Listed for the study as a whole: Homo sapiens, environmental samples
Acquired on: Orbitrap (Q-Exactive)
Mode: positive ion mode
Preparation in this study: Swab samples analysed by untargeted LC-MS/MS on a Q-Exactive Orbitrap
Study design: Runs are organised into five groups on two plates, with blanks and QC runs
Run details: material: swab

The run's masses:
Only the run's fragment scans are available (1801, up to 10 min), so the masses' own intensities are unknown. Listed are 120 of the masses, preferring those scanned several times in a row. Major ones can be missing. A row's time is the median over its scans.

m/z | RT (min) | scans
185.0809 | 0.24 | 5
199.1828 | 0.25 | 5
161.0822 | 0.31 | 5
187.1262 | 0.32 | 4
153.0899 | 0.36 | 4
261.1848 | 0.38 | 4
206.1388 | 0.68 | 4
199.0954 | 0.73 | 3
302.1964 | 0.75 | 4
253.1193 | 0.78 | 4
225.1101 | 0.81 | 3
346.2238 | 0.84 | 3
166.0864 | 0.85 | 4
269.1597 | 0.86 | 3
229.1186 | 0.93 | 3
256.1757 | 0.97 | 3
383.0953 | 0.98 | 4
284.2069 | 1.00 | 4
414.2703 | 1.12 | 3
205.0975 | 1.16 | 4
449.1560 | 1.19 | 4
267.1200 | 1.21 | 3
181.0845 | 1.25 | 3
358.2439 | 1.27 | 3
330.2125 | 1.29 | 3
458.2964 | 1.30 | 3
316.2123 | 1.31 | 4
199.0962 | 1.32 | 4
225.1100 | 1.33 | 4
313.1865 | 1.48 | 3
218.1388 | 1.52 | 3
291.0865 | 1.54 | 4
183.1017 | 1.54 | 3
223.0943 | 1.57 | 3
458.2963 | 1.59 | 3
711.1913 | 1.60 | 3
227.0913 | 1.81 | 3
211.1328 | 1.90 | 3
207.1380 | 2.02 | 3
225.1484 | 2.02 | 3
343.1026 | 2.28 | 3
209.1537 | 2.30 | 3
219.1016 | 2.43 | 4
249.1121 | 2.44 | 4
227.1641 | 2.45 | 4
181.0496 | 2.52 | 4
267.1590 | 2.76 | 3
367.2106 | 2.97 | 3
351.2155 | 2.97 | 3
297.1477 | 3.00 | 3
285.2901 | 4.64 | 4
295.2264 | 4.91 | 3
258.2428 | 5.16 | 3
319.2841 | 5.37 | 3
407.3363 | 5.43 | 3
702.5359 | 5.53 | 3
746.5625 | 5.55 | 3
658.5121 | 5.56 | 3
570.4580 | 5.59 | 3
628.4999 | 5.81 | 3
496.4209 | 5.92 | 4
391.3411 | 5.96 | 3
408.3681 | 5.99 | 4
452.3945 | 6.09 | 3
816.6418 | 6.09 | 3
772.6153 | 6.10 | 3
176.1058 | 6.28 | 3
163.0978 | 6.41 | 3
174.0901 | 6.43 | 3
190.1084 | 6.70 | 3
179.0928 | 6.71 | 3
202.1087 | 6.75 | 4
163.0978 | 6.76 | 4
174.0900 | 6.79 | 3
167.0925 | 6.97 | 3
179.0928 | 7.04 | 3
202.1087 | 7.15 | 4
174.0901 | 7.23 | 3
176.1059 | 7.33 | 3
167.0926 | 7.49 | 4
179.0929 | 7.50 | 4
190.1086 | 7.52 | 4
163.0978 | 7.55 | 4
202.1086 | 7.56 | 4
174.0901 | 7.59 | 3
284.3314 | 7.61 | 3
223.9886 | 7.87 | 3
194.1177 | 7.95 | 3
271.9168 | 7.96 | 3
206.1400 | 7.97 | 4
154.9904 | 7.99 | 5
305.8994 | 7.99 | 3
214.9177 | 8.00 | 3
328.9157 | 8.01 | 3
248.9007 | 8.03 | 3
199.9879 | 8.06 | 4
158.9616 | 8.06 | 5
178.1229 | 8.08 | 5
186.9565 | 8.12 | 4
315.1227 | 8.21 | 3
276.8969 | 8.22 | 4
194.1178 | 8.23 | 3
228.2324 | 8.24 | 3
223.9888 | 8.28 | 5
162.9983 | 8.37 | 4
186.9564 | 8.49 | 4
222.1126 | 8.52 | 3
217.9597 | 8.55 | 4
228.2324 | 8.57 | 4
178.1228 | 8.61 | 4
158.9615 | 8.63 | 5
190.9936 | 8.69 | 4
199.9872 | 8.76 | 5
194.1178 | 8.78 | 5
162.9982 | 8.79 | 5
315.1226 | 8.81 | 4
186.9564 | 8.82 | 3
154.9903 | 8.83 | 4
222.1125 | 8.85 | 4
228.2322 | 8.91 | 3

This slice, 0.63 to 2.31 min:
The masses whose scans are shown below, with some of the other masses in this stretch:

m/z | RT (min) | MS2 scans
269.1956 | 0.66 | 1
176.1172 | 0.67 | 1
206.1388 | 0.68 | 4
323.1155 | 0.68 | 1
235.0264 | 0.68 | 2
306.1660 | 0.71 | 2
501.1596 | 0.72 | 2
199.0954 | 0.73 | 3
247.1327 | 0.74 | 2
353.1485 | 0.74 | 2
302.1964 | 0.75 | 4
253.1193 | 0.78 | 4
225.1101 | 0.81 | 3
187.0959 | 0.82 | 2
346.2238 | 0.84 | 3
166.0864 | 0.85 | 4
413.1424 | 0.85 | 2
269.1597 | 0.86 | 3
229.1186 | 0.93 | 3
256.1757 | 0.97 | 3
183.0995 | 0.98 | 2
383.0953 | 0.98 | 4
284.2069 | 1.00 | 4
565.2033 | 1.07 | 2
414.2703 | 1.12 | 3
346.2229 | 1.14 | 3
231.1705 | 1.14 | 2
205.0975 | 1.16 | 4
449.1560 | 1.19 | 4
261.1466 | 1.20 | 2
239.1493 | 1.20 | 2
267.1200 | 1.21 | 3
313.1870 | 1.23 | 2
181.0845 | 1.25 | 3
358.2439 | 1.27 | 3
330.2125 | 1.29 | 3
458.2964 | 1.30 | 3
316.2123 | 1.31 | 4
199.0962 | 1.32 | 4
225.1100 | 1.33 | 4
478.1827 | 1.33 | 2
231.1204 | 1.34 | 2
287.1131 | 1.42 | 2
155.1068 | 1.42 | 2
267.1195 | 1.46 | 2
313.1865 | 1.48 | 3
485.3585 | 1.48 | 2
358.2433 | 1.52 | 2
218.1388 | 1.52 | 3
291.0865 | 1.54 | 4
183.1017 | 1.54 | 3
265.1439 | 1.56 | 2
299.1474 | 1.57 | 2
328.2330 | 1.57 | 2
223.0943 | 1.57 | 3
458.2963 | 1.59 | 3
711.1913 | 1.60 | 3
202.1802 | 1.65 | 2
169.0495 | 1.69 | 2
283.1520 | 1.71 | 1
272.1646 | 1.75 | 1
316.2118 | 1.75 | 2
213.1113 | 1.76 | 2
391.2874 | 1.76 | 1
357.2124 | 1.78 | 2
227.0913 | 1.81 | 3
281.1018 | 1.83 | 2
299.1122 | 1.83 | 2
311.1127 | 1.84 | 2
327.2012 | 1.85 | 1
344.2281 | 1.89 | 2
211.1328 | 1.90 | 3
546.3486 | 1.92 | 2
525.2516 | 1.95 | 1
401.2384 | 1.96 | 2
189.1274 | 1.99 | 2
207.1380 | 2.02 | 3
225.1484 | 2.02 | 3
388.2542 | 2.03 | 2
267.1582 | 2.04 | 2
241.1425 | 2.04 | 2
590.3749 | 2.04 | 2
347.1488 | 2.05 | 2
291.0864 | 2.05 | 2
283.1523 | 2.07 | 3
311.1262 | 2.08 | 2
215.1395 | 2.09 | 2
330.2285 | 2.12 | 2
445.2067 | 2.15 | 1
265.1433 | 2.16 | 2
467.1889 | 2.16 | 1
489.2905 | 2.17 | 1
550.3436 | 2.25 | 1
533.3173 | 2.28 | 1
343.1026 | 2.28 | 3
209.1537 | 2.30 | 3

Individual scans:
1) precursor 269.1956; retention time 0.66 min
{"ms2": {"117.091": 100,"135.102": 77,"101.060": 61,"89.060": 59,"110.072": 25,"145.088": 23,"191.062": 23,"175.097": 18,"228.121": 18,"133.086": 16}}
The ion is C12H29O6+. Estimated probability 0.98.
Peak assignments: 89.060 = C4H9O2+ | 101.060 = C5H9O2+ | 117.091 = C6H13O2+ | 135.102 = C6H15O3+

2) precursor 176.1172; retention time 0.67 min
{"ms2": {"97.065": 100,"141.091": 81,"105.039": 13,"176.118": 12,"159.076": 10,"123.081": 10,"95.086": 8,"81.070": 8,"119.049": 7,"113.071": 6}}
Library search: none. Formula: undetermined. Small ions: 97.065 C6H9O+, 95.086 C7H11+, 81.070 C6H9+.

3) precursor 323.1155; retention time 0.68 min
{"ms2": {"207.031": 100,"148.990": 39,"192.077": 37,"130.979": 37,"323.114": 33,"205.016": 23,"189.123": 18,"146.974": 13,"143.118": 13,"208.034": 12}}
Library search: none. Formula: undetermined. Small ions: 143.118 C7H15N2O+.

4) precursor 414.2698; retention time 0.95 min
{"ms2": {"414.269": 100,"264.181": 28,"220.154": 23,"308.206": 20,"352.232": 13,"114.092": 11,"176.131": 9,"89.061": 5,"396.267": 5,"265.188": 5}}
Likely formula C18H39NO9 ([M+H]+, ion C18H40NO9+). This scan alone may not settle the call. Estimated probability 0.77.
Chance of each structure for C18H39NO9 [M+H]+: OCCOCCOCCNCCOCCOCCOCCOCCOCCO, p=14% | OCCOCCOCCN(CCOCCOCCO)CCOCCOCCO, p=8% | something else, p=78%
Peak assignments: 114.092 = C6H12NO+ | 220.154 = C10H22NO4+ | 264.181 = C12H26NO5+ | 308.206 = C14H30NO6+ | 352.232 = C16H34NO7+ (loss of C2H6O2) | 414.269 = C18H40NO9+ (precursor)

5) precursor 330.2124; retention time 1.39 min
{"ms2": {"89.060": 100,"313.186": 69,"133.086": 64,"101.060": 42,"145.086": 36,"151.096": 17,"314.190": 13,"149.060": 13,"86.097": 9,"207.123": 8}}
Likely formula C13H28O8 ([M+NH4]+, ion C13H32NO8+). Estimated probability 0.97. Class: Glycerolipids.
Chance of each structure for C13H28O8 [M+NH4]+: OCCOCCOCCOCC(O)COCCOCCO (in silico), p=7% | OCCOCCOCCOCCOCC(O)COCCO (in silico), p=4% | pentaerythritol ethoxylate (3/4 EO/OH), OCCOCC(COCCO)(COCCO)COCCO, p=3% | something else, p=86%
Peak assignments: 89.060 = C4H9O2+ | 101.060 = C5H9O2+ | 145.086 = C7H13O3+ | 149.060 = C9H9O2+ | 151.096 = C6H15O4+ | 313.186 = C13H29O8+ (loss of NH3)

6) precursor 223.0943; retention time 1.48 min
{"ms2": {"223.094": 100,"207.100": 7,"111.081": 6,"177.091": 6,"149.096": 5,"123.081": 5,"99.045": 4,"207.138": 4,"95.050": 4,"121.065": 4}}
Tentative composition C10H16NaO4+. Estimated probability 0.69.
Peak assignments: 95.050 = C6H7O+ | 99.045 = C5H7O2+ | 111.081 = C7H11O+ | 121.065 = C8H9O+ | 123.081 = C8H11O+ | 149.096 = C10H13O+ | 223.094 = C10H16NaO4+ (precursor)

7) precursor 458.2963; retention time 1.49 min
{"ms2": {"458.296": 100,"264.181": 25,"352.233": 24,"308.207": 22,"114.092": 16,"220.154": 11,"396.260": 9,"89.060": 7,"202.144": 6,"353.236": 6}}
Likely formula C20H43NO10 ([M+H]+, ion C20H44NO10+). Estimated probability 0.79.
Chance of each structure for C20H43NO10 [M+H]+: OCCOCCOCCOCCN(CCOCCOCCO)CCOCCOCCO (in silico), p=15% | OCCOCCOCCOCCN(CCOCCO)CCOCCOCCOCCO (in silico), p=3% | something else, p=82%
Peak assignments: 89.060 = C4H9O2+ | 114.092 = C6H12NO+ | 202.144 = C10H20NO3+ | 220.154 = C10H22NO4+ | 264.181 = C12H26NO5+ | 308.207 = C14H30NO6+ | 352.233 = C16H34NO7+ | 396.260 = C18H38NO8+ (loss of C2H6O2) | 458.296 = C20H44NO10+ (precursor)

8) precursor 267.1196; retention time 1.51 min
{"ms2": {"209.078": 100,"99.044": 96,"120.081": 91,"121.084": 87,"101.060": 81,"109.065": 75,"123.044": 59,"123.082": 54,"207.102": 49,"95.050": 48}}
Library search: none. Formula: undetermined. Small ions: 109.065 C7H9O+, 101.060 C5H9O2+, 99.044 C5H7O2+.

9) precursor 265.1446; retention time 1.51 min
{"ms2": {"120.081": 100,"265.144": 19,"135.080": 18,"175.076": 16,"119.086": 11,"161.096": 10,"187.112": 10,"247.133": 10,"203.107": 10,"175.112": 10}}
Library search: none. Formula: undetermined. Mass differences fit C6H10O4 to 119.086. Small ions: 135.080 C9H11O+, 119.086 C9H11+.

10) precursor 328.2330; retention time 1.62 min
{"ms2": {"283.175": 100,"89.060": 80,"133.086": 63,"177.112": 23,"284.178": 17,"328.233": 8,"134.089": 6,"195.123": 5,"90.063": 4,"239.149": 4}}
Tentatively CCOCCOCCOCCOCCOCCOCCO (C14H30O7, [M+NH4]+). Estimated probability 0.62. Class: Organooxygen compounds.
Chance of each structure for C14H30O7 [M+NH4]+: CCOCCOCCOCCOCCOCCOCCO, p=62% | something else, p=38%
Peak assignments: 89.060 = C4H9O2+ | 177.112 = C8H17O4+ | 195.123 = C8H19O5+ | 239.149 = C10H23O6+ (loss of C4H11NO) | 283.175 = C12H27O7+ (loss of C2H7N) | 328.233 = C14H34NO7+ (precursor)

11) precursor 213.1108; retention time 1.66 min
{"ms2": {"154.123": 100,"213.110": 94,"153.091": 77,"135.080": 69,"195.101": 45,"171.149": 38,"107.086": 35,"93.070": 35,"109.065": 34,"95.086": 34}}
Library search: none. Formula: undetermined. Mass differences fit H2O to 195.101, C2H4O2 to 153.091. Small ions: 135.080 C9H11O+, 109.065 C7H9O+, 107.086 C8H11+, 95.086 C7H11+, 93.070 C7H9+.

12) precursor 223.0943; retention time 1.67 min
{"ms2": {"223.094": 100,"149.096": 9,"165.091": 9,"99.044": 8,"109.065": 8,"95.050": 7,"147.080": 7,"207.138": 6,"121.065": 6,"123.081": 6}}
Likely formula C10H16O4 ([M+Na]+, ion C10H16NaO4+). Estimated probability 0.88.
Peak assignments: 95.050 = C6H7O+ | 99.044 = C5H7O2+ | 109.065 = C7H9O+ | 121.065 = C8H9O+ | 123.081 = C8H11O+ | 147.080 = C10H11O+ | 149.096 = C10H13O+ | 165.091 = C10H13O2+ | 223.094 = C10H16NaO4+ (precursor)

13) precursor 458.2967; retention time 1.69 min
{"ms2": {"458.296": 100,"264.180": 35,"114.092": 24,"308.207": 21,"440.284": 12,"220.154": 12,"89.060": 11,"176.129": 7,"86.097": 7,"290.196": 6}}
Likely formula C20H43NO10 ([M+H]+, ion C20H44NO10+). Estimated probability 0.75.
Peak assignments: 86.097 = C5H12N+ | 89.060 = C4H9O2+ | 114.092 = C6H12NO+ | 176.129 = C8H18NO3+ | 220.154 = C10H22NO4+ | 264.180 = C12H26NO5+ | 308.207 = C14H30NO6+ | 440.284 = C20H42NO9+ (loss of H2O) | 458.296 = C20H44NO10+ (precursor)

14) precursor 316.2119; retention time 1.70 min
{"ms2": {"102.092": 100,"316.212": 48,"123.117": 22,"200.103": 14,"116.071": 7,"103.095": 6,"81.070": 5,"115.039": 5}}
Likely formula C16H29NO5 ([M+H]+, ion C16H30NO5+). Estimated probability 0.84.
Chance of each structure for C16H29NO5 [M+H]+: COC(=O)CCC(=O)OCCN1C(C)(C)CC(O)CC1(C)C, p=13% | something else, p=87%
Peak assignments: 81.070 = C6H9+ | 102.092 = C5H12NO+ | 115.039 = C5H7O3+ | 116.071 = C5H10NO2+ | 123.117 = C9H15+ | 316.212 = C16H30NO5+ (precursor)

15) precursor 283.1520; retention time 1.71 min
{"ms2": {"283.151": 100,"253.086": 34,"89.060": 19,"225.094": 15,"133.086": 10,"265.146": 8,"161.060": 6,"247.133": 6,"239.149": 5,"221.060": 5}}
Tentative composition C13H24NaO5+.

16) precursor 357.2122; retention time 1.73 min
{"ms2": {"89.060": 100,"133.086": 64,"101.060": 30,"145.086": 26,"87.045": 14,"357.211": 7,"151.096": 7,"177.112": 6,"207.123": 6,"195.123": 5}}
The ion is C15H33O9+. Estimated probability 1.00.
Peak assignments: 87.045 = C4H7O2+ | 89.060 = C4H9O2+ | 101.060 = C5H9O2+ | 145.086 = C7H13O3+ | 151.096 = C6H15O4+ | 177.112 = C8H17O4+ | 195.123 = C8H19O5+ | 207.123 = C9H19O5+ | 357.211 = C15H33O9+ (precursor)

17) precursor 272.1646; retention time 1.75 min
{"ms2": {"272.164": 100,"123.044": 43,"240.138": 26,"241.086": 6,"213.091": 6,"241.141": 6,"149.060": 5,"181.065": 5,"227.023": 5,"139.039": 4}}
Likely formula C17H21NO2 ([M+H]+, ion C17H22NO2+). Estimated probability 0.81.
Peak assignments: 123.044 = C7H7O2+ | 149.060 = C9H9O2+ | 213.091 = C14H13O2+ (loss of C3H9N) | 240.138 = C16H18NO+ (loss of CH4O) | 272.164 = C17H22NO2+ (precursor)

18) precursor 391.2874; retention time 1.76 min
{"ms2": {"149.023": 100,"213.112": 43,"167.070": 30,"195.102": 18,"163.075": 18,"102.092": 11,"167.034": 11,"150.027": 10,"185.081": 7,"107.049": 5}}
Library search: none. Formula: undetermined. Small ions: 107.049 C7H7O+, 102.092 C5H12NO+.

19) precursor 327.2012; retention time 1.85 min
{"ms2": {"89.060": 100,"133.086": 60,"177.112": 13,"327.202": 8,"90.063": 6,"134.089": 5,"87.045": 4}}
C14H30O8, seen as [M+H]+; assigned to heptaethylene glycol, OCCOCCOCCOCCOCCOCCOCCO. Estimated probability 0.96. Class: Organooxygen compounds.
Chance of each structure for C14H30O8 [M+H]+: heptaethylene glycol, OCCOCCOCCOCCOCCOCCOCCO, p=96% | something else, p=4%
Peak assignments: 87.045 = C4H7O2+ | 89.060 = C4H9O2+ | 177.112 = C8H17O4+ | 327.202 = C14H31O8+ (precursor)

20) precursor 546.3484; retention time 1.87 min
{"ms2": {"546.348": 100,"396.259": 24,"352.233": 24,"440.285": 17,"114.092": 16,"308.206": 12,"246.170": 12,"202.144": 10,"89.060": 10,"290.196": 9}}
Likely formula C24H51NO12 ([M+H]+, ion C24H52NO12+). Estimated probability 0.91.
Chance of each structure for C24H51NO12 [M+H]+: OCCOCCOCCOCCN(CCOCCOCCOCCO)CCOCCOCCOCCO, p=10% | something else, p=90%
Peak assignments: 89.060 = C4H9O2+ | 114.092 = C6H12NO+ | 202.144 = C10H20NO3+ | 246.170 = C12H24NO4+ | 290.196 = C14H28NO5+ | 308.206 = C14H30NO6+ | 352.233 = C16H34NO7+ | 396.259 = C18H38NO8+ | 440.285 = C20H42NO9+ | 546.348 = C24H52NO12+ (precursor)

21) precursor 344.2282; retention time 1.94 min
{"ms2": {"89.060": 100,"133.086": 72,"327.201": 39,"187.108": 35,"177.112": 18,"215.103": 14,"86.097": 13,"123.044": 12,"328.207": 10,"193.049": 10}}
Appears at about the same time as scan 19, and the two masses fit one molecule, C14H30O8, as [M+H]+ there and [M+NH4]+ here. [M+NH4]+ of C14H30O8, probably heptaethylene glycol, OCCOCCOCCOCCOCCOCCOCCO. Estimated probability 0.81. Class: Organooxygen compounds.
Chance of each structure for C14H30O8 [M+NH4]+: heptaethylene glycol, OCCOCCOCCOCCOCCOCCOCCO, p=81% | something else, p=19%
Peak assignments: 89.060 = C4H9O2+ | 123.044 = C7H7O2+ | 177.112 = C8H17O4+ | 327.201 = C14H31O8+ (loss of NH3)

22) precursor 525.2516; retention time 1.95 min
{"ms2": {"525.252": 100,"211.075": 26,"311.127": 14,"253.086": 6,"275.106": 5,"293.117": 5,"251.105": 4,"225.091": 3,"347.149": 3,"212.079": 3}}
Likely formula C21H42O13 ([M+Na]+, ion C21H42NaO13+). Another ion of the same compound would help confirm this. Estimated probability 0.74.
Peak assignments: 211.075 = C14H11O2+ | 225.091 = C15H13O2+ | 253.086 = C16H13O3+ | 275.106 = C19H15O2+ | 525.252 = C21H42NaO13+ (precursor)

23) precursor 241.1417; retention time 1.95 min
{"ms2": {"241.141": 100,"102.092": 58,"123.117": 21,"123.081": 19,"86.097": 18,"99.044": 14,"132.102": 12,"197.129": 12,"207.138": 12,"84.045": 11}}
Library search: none. Formula: undetermined. Small ions: 132.102 C6H14NO2+, 123.117 C9H15+, 123.081 C8H11O+, 102.092 C5H12NO+, 86.097 C5H12N+. Commonly read as 86.097 (leucine or isoleucine immonium), though other structures fit.

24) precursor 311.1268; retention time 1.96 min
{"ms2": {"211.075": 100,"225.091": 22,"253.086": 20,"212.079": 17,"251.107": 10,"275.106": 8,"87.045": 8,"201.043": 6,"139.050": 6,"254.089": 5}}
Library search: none. Ranked ion formulas (unconfirmed): C11H23N2O6S+, score 0.34; C19H19O4+, score 0.15. Mass differences fit C2H4O2 to 251.107. Small ions: 139.050 C6H7N2O2+, 87.045 C4H7O2+.

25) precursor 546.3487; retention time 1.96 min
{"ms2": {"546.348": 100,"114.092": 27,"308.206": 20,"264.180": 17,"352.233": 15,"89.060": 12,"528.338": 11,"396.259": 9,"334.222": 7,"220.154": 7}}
Likely formula C24H51NO12 ([M+H]+, ion C24H52NO12+). Estimated probability 0.76.
Peak assignments: 89.060 = C4H9O2+ | 114.092 = C6H12NO+ | 220.154 = C10H22NO4+ | 264.180 = C12H26NO5+ | 308.206 = C14H30NO6+ | 352.233 = C16H34NO7+ | 396.259 = C18H38NO8+ | 528.338 = C24H50NO11+ (loss of H2O) | 546.348 = C24H52NO12+ (precursor)

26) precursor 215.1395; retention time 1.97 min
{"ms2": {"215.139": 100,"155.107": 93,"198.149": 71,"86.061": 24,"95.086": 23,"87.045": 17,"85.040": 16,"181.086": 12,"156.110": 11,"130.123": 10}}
Tentatively Dethiobiotin, CC1NC(=O)NC1CCCCCC(=O)O (C10H18N2O3, [M+H]+). Estimated probability 0.61.
Chance of each structure for C10H18N2O3 [M+H]+: Dethiobiotin, CC1NC(=O)NC1CCCCCC(=O)O, p=61% | something else, p=39%
Peak assignments: 85.040 = C3H5N2O+ | 86.061 = C4H8NO+ | 87.045 = C4H7O2+ | 95.086 = C7H11+ | 130.123 = C7H16NO+ (loss of C3H3NO2) | 155.107 = C9H15O2+ (loss of CH4N2O) | 215.139 = C10H19N2O3+ (precursor)

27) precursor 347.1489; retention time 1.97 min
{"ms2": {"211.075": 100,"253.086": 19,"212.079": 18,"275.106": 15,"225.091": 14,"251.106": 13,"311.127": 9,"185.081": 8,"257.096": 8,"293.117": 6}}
[M+H]+ of C19H22O6; a weak lead is Oc1ccc2cc1-c1cc(ccc1O)CC(O)C(O)CC(O)C(O)C2 or something close to it. Estimated probability 0.51.
Chance of each structure for C19H22O6 [M+H]+: Oc1ccc2cc1-c1cc(ccc1O)CC(O)C(O)CC(O)C(O)C2, p=35% | Oc1ccc2cc1-c1cc(ccc1O)CC(O)C(O)C(O)CC(O)C2, p=11% | something else, p=54%
Peak assignments: 185.081 = C9H13O4+ | 211.075 = C14H11O2+ | 225.091 = C15H13O2+ | 251.106 = C17H15O2+ | 253.086 = C16H13O3+ | 257.096 = C19H13O+ | 275.106 = C19H15O2+ | 293.117 = C19H17O3+ (loss of 3 H2O) | 311.127 = C19H19O4+ (loss of 2 H2O)

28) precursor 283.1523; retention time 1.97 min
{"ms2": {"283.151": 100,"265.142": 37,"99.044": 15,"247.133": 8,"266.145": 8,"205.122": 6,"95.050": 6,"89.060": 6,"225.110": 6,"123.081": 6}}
Likely formula C13H24O5 ([M+Na]+, ion C13H24NaO5+). This scan alone may not settle the call. Estimated probability 0.76.
Peak assignments: 89.060 = C4H9O2+ | 95.050 = C6H7O+ | 99.044 = C5H7O2+ | 123.081 = C8H11O+ | 205.122 = C13H17O2+ | 225.110 = C10H18NaO4+ (loss of C3H6O) | 265.142 = C13H22NaO4+ (loss of H2O) | 283.151 = C13H24NaO5+ (precursor)

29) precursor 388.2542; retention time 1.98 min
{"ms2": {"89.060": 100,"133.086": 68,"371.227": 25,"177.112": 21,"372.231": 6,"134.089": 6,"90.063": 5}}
[M+NH4]+ of C16H34O9, probably Octaethylene glycol, OCCOCCOCCOCCOCCOCCOCCOCCO. Estimated probability 0.90.
Chance of each structure for C16H34O9 [M+NH4]+: Octaethylene glycol, OCCOCCOCCOCCOCCOCCOCCOCCO, p=90% | something else, p=10%
Peak assignments: 89.060 = C4H9O2+ | 177.112 = C8H17O4+ | 371.227 = C16H35O9+ (loss of NH3)

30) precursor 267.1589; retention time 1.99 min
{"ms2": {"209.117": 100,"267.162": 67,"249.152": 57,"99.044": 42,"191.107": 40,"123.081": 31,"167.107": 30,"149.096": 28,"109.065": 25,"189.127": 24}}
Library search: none. Formula: undetermined. Small ions: 149.096 C10H13O+, 123.081 C8H11O+, 109.065 C7H9O+, 99.044 C5H7O2+.

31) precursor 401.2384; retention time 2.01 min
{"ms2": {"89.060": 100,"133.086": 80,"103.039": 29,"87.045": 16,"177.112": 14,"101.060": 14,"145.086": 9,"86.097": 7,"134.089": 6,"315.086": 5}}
Likely formula C17H36O10 ([M+H]+, ion C17H37O10+). Estimated probability 0.97.
Peak assignments: 87.045 = C4H7O2+ | 89.060 = C4H9O2+ | 101.060 = C5H9O2+ | 103.039 = C4H7O3+ | 145.086 = C7H13O3+ | 177.112 = C8H17O4+

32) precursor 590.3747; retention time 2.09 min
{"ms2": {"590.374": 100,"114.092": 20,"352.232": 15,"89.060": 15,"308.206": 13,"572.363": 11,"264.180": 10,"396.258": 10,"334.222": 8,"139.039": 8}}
Likely formula C26H55NO13 ([M+H]+, ion C26H56NO13+). Estimated probability 0.94.
Peak assignments: 89.060 = C4H9O2+ | 114.092 = C6H12NO+ | 139.039 = C7H7O3+ | 264.180 = C12H26NO5+ | 308.206 = C14H30NO6+ | 352.232 = C16H34NO7+ | 396.258 = C18H38NO8+ | 572.363 = C26H54NO12+ (loss of H2O) | 590.374 = C26H56NO13+ (precursor)

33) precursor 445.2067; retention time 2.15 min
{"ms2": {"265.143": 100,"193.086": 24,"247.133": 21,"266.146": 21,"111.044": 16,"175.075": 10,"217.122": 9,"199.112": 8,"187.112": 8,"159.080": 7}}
Level 2: C21H32O10 | [M+H]+ | CC(C=CC1(O)C2(C)COC1(C)CC(OC1OC(CO)C(O)C(O)C1O)C2)=CC(=O)O No standard was run, so an isomer is possible. Compound class: Lipids and lipid-like molecules > Prenol lipids.
Peak assignments: 111.044 = C6H7O2+ | 159.080 = C11H11O+ | 175.075 = C11H11O2+ | 187.112 = C13H15O+ | 193.086 = C11H13O3+ | 199.112 = C14H15O+ | 217.122 = C14H17O2+ | 247.133 = C15H19O3+ | 265.143 = C15H21O4+

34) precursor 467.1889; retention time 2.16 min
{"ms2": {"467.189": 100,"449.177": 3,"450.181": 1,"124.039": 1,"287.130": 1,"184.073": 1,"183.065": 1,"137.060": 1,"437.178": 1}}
Comes out with scan 33, and together they fit one molecule, C21H32O10, as [M+H]+ there and [M+Na]+ here. That would make the ion C21H32NaO10+.
Peak assignments: 137.060 = C8H9O2+ | 183.065 = C9H11O4+ | 437.178 = C20H30NaO9+ (loss of CH2O) | 449.177 = C21H30NaO9+ (loss of H2O) | 467.189 = C21H32NaO10+ (precursor)

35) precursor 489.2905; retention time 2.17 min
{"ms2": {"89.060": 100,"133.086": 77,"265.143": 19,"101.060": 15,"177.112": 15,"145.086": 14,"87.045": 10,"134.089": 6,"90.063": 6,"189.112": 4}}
The ion is C21H45O12+. Estimated probability 0.97.
Peak assignments: 87.045 = C4H7O2+ | 89.060 = C4H9O2+ | 101.060 = C5H9O2+ | 145.086 = C7H13O3+ | 177.112 = C8H17O4+ | 189.112 = C9H17O4+ | 265.143 = C15H21O4+

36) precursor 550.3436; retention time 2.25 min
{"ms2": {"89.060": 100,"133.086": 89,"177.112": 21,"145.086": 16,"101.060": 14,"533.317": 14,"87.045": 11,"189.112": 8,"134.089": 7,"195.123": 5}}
[M+NH4]+ of C23H48O13; a weak lead is OCCOCCOCCOCC(COCCOCCO)(COCCOCCO)COCCOCCO or something close to it. Estimated probability 0.51.
Peak assignments: 87.045 = C4H7O2+ | 89.060 = C4H9O2+ | 101.060 = C5H9O2+ | 145.086 = C7H13O3+ | 177.112 = C8H17O4+ | 189.112 = C9H17O4+ | 195.123 = C8H19O5+ | 533.317 = C23H49O13+ (loss of NH3)

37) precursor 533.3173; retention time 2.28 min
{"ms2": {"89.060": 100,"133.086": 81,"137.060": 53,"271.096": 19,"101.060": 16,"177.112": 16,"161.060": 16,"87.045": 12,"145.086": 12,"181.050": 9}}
Elutes with scan 36, and the two masses fit one molecule, C23H48O13, as [M+NH4]+ there and [M+H]+ here. The ion is then C23H49O13+.
Peak assignments: 87.045 = C4H7O2+ | 89.060 = C4H9O2+ | 101.060 = C5H9O2+ | 137.060 = C8H9O2+ | 145.086 = C7H13O3+ | 161.060 = C10H9O2+ | 177.112 = C8H17O4+ | 181.050 = C9H9O4+ | 271.096 = C16H15O4+

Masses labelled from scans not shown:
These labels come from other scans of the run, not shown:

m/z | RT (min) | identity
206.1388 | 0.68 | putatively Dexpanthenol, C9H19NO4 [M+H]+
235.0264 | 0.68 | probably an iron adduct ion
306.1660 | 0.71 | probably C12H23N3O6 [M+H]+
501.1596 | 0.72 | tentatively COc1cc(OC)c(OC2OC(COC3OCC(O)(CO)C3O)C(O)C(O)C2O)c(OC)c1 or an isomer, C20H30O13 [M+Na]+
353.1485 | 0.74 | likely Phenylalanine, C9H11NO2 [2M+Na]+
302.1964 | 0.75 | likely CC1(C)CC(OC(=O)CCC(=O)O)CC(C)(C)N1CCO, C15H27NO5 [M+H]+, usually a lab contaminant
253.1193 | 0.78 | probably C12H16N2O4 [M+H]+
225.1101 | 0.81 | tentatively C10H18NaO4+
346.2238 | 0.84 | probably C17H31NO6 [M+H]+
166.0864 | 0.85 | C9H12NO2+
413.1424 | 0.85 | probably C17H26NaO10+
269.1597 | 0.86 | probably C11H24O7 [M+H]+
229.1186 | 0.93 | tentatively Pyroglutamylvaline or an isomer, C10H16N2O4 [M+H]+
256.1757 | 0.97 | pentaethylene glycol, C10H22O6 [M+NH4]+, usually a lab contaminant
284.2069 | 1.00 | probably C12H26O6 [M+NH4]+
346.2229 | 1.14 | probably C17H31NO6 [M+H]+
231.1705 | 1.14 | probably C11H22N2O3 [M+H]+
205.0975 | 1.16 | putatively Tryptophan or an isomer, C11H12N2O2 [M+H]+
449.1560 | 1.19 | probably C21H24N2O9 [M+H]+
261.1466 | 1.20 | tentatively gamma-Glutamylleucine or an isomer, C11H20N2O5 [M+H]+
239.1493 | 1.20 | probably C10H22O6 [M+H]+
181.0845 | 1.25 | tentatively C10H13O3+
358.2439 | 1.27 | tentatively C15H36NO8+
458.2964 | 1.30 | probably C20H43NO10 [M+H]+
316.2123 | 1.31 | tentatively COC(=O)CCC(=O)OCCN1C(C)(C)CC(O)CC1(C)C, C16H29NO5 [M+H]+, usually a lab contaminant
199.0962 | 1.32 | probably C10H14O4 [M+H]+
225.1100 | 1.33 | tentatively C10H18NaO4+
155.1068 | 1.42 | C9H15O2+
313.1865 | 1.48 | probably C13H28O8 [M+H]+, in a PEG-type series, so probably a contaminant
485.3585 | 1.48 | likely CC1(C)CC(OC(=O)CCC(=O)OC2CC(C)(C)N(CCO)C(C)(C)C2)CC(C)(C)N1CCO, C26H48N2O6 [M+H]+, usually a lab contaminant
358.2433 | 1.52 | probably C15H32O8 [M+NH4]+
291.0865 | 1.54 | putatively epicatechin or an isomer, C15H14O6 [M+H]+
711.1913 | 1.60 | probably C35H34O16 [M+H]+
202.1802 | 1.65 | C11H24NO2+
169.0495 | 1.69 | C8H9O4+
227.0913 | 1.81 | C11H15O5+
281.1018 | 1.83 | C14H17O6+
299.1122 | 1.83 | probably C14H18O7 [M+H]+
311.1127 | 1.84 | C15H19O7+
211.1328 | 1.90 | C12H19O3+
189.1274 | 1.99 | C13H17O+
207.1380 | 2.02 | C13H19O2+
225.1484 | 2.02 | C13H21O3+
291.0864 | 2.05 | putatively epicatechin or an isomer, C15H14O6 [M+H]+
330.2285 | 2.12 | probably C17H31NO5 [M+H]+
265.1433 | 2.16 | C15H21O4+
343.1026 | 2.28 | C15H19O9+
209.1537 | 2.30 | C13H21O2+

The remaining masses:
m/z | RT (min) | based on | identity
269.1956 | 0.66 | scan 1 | C12H29O6+
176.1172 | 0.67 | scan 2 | unassigned
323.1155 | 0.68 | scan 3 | unassigned
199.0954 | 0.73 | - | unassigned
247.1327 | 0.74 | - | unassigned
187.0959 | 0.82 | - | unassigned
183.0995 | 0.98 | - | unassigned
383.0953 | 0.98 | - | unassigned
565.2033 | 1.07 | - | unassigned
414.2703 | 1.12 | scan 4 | probably C18H39NO9 [M+H]+
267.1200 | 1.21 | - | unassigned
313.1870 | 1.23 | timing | probably [M+H]+ of the molecule that gives 330.2125 (C13H28O8)
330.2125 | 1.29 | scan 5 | probably C13H28O8 [M+NH4]+
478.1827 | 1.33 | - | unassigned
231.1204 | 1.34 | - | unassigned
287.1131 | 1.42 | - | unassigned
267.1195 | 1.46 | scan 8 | unassigned
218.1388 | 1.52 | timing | probably [M+NH4]+ of the molecule that gives 223.0943 (C10H16O4)
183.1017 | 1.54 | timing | probably [M+H-H2O]+ of the molecule that gives 223.0943 (C10H16O4)
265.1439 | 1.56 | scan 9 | unassigned
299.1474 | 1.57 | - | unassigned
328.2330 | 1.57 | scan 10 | tentatively CCOCCOCCOCCOCCOCCOCCO, C14H30O7 [M+NH4]+, usually a lab contaminant
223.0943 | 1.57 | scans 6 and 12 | probably C10H16O4 [M+Na]+
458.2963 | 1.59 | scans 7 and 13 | probably C20H43NO10 [M+H]+
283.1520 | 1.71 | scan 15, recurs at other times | tentatively C13H24NaO5+ (perhaps background, or a peak's tail)
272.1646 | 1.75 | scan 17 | probably C17H21NO2 [M+H]+
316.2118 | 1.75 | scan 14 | probably C16H29NO5 [M+H]+
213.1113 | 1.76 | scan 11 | unassigned
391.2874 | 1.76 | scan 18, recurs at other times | unassigned (perhaps background, or a peak's tail)
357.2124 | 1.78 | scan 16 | C15H33O9+, in a PEG-type series, so probably a contaminant
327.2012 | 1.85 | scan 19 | heptaethylene glycol, C14H30O8 [M+H]+, usually a lab contaminant
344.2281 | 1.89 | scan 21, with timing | probably [M+NH4]+ of the molecule that gives 327.2012 (heptaethylene glycol), usually a lab contaminant
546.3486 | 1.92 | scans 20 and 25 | probably C24H51NO12 [M+H]+, in a PEG-type series, so probably a contaminant
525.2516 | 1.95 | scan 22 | probably C21H42O13 [M+Na]+
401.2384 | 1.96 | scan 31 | probably C17H36O10 [M+H]+, in a PEG-type series, so probably a contaminant
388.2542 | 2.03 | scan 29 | likely Octaethylene glycol, C16H34O9 [M+NH4]+, usually a lab contaminant
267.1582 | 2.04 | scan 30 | unassigned
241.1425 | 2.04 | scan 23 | unassigned
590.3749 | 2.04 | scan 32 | probably C26H55NO13 [M+H]+, in a PEG-type series, so probably a contaminant
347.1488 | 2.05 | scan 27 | tentatively Oc1ccc2cc1-c1cc(ccc1O)CC(O)C(O)CC(O)C(O)C2 or an isomer, C19H22O6 [M+H]+
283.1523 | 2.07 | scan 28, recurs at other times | probably C13H24O5 [M+Na]+ (perhaps background, or a peak's tail)
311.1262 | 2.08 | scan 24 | unassigned
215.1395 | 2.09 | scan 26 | tentatively Dethiobiotin, C10H18N2O3 [M+H]+
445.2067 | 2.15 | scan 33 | putatively CC(C=CC1(O)C2(C)COC1(C)CC(OC1OC(CO)C(O)C(O)C1O)C2)=CC(=O)O or an isomer, C21H32O10 [M+H]+
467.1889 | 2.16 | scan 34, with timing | probably [M+Na]+ of the molecule that gives 445.2067 (C21H32O10)
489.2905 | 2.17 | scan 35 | C21H45O12+, in a PEG-type series, so probably a contaminant
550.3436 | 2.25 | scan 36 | tentatively OCCOCCOCCOCC(COCCOCCO)(COCCOCCO)COCCOCCO or an isomer, C23H48O13 [M+NH4]+, usually a lab contaminant
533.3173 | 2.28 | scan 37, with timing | probably [M+H]+ of the molecule that gives 550.3436 (tentatively OCCOCCOCCOCC(COCCOCCO)(COCCOCCO)COCCOCCO or an isomer), usually a lab contaminant

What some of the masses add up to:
- At 1.29 min, 2 masses probably come from one molecule, C13H28O8: 330.2125 [M+NH4]+ and 313.1870 [M+H]+.
- At 1.57 min, 3 masses probably come from one molecule, C10H16O4: 223.0943 [M+Na]+, 218.1388 [M+NH4]+ and 183.1017 [M+H-H2O]+.
- At 1.85 min, 2 masses probably come from one molecule, heptaethylene glycol (C14H30O8), usually a lab contaminant: 327.2012 [M+H]+ and 344.2281 [M+NH4]+.
- At 2.15 min, 2 masses probably come from one molecule, putatively CC(C=CC1(O)C2(C)COC1(C)CC(OC1OC(CO)C(O)C(O)C1O)C2)=CC(=O)O or an isomer (C21H32O10): 445.2067 [M+H]+ and 467.1889 [M+Na]+.
- At 2.25 min, 2 masses probably come from one molecule, tentatively OCCOCCOCCOCC(COCCOCCO)(COCCOCCO)COCCOCCO or an isomer (C23H48O13), usually a lab contaminant: 550.3436 [M+NH4]+ and 533.3173 [M+H]+.